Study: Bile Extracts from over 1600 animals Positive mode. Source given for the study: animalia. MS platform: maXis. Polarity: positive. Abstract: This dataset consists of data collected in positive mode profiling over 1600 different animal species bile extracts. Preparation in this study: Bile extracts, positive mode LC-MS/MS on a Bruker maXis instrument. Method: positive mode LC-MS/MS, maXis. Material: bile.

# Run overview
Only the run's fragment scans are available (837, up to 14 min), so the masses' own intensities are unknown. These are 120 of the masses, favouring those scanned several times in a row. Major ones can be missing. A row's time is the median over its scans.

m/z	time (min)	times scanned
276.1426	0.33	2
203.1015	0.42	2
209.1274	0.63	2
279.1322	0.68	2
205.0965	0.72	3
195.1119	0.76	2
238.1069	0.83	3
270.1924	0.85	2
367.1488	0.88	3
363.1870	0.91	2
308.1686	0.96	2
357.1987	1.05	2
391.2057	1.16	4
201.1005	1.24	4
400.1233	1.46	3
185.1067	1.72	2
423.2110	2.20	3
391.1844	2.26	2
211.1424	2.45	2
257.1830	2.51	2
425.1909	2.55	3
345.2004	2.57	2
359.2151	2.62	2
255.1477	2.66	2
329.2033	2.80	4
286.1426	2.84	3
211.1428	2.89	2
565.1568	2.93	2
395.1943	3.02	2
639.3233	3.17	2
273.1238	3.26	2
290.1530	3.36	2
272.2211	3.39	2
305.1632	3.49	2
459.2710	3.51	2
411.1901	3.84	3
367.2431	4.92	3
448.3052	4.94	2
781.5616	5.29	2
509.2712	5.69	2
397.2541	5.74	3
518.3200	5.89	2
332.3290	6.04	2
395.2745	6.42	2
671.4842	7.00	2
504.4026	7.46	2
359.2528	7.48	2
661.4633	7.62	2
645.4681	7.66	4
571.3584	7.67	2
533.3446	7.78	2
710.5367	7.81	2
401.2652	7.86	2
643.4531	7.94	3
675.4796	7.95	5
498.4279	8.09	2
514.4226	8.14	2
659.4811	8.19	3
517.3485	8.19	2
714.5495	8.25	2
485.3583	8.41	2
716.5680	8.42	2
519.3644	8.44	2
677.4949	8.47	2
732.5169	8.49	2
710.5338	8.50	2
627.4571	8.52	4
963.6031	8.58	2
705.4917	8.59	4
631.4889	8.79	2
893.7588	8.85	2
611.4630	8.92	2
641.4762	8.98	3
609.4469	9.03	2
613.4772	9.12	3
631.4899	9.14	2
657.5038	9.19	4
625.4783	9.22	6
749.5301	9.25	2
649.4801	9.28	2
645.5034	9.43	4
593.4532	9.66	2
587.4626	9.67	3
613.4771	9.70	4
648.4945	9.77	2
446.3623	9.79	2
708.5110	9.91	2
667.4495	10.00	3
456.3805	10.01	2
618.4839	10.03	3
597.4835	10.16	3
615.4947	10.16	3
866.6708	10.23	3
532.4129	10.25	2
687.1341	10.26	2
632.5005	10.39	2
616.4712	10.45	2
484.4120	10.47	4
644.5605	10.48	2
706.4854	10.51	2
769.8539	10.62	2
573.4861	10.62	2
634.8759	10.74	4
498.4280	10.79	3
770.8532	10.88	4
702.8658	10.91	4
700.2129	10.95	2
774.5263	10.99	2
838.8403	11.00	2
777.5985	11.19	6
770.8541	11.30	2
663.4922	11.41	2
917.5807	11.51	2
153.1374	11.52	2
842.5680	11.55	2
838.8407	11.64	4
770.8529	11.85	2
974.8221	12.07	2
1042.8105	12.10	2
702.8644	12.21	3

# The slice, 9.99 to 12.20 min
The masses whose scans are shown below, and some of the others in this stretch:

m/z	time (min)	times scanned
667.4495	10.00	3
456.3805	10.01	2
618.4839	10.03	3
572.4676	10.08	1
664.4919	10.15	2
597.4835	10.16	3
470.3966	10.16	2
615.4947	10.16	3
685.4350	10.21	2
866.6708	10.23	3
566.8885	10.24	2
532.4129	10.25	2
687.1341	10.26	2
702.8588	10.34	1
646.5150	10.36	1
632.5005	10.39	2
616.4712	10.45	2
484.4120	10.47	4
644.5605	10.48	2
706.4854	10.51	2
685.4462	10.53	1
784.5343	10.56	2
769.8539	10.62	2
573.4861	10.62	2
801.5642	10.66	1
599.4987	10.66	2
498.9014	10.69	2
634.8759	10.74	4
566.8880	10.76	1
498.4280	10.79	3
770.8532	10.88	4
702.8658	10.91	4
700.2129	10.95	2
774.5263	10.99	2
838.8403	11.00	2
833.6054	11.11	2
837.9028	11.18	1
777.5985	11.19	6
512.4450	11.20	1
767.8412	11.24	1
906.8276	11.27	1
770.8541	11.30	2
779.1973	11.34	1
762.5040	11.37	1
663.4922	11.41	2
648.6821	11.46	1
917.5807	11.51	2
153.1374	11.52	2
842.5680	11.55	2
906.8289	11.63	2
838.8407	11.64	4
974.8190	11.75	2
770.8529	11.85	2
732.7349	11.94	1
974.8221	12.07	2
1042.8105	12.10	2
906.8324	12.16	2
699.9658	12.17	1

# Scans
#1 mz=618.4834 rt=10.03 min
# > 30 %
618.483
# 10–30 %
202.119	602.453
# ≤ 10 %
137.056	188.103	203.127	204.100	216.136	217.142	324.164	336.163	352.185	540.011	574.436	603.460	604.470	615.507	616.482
Tentative formulas, best first: C34H69NO6P+, score 0.43. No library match.

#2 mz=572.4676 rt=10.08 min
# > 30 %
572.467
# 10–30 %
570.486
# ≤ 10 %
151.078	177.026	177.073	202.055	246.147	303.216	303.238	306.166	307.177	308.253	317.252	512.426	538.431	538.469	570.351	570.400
Formula: undetermined. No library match.

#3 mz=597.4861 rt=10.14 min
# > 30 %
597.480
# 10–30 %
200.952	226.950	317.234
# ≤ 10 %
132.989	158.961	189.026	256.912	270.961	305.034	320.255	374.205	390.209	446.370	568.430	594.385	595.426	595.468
Best ion formula, uncertain: C37H66NaO4+. A better scan would help confirm this.

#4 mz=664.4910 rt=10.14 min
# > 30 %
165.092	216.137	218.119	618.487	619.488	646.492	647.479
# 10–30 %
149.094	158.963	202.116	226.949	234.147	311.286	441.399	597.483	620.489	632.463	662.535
Precursor loses CH4O to 632.463, CH2O2 to 618.487. Formula: undetermined. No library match.

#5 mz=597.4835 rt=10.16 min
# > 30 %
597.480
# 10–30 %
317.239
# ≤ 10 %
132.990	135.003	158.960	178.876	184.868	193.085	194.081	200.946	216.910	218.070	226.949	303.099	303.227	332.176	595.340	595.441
Best ion formula, uncertain: C37H66NaO4+. A better scan would help confirm this.

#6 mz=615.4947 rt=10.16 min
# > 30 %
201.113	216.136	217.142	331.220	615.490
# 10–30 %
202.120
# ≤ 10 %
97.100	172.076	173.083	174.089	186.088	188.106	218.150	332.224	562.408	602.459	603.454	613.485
Best ion formula, uncertain: C37H68NaO5+.
Peaks:
615.490: precursor
331.220: C19H32NaO3+

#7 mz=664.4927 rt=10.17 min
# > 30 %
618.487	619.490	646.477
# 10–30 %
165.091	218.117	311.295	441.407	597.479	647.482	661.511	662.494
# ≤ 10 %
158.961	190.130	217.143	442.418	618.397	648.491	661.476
Precursor loses H2O to 646.477, CH2O2 to 618.487. Tentative formulas, best first: C42H66NO5+, score 0.32. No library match.

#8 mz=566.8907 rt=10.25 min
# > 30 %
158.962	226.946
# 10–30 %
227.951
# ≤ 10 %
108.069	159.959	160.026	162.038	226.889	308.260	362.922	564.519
Likely salt cluster ion.

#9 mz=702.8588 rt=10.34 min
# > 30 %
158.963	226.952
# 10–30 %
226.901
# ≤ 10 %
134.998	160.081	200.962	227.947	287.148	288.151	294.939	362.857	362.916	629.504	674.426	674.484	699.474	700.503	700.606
Likely salt cluster ion. A better scan would help confirm this.

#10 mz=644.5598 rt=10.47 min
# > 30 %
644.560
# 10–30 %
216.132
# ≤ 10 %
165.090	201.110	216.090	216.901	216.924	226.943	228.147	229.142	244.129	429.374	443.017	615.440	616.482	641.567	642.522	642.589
Tentative formulas, best first: C41H74NO4+, score 0.25. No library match.

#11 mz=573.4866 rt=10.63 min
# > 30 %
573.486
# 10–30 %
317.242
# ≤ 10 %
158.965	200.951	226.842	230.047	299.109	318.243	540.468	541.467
Best ion formula, uncertain: C35H66NaO4+. A better scan would help confirm this.
Peaks:
573.486: precursor
317.242: C19H34NaO2+

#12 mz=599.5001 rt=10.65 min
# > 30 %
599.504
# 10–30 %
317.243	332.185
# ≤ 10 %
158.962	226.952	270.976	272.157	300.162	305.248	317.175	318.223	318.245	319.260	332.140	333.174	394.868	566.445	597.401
Best ion formula, uncertain: C39H67O4+.

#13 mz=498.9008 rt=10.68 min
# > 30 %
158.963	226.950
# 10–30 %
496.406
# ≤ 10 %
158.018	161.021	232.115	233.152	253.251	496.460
Likely salt cluster ion. A better scan would help confirm this.

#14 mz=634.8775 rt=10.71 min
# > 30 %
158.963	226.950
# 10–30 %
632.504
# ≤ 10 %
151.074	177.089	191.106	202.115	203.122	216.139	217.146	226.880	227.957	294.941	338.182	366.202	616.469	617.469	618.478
Likely salt cluster ion. A better scan would help confirm this.

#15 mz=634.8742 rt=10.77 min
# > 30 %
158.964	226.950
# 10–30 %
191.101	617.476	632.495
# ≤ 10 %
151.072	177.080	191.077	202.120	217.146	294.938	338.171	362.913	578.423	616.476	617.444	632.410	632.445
Likely salt cluster ion. A better scan would help confirm this.

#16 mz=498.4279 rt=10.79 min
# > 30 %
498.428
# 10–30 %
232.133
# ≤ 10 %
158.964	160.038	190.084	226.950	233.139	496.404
Tentative formulas, best first: C33H56NO2+, score 0.41. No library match.

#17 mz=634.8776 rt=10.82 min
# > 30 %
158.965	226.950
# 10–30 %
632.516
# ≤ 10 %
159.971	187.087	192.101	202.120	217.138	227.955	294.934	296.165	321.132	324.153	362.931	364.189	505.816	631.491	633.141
Likely salt cluster ion.

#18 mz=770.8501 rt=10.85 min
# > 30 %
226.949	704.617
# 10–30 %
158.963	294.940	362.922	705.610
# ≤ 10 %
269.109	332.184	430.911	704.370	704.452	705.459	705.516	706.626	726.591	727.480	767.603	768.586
Likely salt cluster ion. A better scan would help confirm this.

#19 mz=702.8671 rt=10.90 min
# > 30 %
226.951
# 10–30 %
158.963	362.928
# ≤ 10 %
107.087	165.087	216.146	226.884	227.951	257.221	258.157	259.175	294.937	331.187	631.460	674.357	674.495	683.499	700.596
Likely salt cluster ion.

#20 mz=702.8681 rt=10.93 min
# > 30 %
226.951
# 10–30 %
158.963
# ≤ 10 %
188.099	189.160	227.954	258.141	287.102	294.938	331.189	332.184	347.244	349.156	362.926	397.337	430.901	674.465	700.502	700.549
Likely salt cluster ion.

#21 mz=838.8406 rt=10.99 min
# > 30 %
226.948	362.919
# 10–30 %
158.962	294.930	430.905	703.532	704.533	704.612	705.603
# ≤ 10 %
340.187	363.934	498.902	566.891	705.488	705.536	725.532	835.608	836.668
Likely salt cluster ion.

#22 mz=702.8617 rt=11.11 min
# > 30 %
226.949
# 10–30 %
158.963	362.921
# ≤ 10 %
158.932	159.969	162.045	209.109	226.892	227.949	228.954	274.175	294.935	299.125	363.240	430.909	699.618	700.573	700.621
Likely salt cluster ion. A better scan would help confirm this.

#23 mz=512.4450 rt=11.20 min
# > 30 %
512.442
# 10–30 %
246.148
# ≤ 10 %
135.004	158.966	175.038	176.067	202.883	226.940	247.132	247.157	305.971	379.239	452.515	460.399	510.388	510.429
Tentative formulas, best first: C34H58NO2+, score 0.57. The first would be C34H57NO2 as [M+H]+. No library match.

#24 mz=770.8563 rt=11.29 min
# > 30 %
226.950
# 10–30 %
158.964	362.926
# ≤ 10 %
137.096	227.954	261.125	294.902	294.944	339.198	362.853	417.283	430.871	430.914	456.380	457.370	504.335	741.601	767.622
Likely salt cluster ion.

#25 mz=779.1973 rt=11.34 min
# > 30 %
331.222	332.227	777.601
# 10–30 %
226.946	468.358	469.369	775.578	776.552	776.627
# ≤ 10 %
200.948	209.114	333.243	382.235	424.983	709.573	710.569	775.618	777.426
Best ion formula, uncertain: C33H40NaO20+.

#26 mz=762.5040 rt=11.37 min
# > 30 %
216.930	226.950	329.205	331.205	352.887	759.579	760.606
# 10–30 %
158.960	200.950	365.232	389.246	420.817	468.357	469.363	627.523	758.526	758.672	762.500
Best ion formula, uncertain: C41H74NNaO8P+. A better scan would help confirm this.

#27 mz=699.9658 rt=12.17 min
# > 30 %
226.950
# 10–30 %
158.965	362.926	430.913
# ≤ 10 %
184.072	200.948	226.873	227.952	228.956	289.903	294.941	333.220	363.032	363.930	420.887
Likely inorganic or metal-containing ion.

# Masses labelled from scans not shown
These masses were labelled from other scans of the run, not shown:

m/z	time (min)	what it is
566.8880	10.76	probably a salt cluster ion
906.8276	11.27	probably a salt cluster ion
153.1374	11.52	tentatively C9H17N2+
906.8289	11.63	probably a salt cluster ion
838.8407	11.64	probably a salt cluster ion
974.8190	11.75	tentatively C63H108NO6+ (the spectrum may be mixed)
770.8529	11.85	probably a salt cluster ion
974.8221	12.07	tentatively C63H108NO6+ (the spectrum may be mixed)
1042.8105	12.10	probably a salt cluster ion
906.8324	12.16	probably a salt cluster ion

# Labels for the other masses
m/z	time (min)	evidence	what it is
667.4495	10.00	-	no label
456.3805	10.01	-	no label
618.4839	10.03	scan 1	no label
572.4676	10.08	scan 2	no label
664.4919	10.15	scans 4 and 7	no label
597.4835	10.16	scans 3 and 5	tentatively C37H66NaO4+
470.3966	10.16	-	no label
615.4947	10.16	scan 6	tentatively C37H68NaO5+
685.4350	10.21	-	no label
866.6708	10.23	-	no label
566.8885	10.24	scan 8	probably a salt cluster ion
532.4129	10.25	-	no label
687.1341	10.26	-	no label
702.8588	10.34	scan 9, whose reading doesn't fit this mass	no label
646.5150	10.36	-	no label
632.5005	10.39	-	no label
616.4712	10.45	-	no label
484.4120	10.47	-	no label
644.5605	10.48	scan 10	no label
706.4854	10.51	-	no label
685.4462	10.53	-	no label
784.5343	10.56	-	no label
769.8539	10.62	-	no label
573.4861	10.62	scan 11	tentatively C35H66NaO4+
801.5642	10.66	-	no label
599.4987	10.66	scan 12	tentatively C39H67O4+
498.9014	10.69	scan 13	probably a salt cluster ion
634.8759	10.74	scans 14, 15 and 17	probably a salt cluster ion
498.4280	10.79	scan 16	no label
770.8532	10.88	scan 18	probably a salt cluster ion
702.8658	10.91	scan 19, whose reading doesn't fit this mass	no label
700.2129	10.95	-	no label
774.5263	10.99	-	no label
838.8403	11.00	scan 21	probably a salt cluster ion
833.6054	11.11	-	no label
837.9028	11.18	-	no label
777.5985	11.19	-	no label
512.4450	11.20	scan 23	no label
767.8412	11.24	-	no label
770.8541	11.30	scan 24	probably a salt cluster ion
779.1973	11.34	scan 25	tentatively C33H40NaO20+
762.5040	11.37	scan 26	tentatively C41H74NNaO8P+
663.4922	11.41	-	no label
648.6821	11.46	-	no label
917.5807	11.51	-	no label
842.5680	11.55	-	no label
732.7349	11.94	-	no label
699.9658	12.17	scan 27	probably an inorganic or metal-containing ion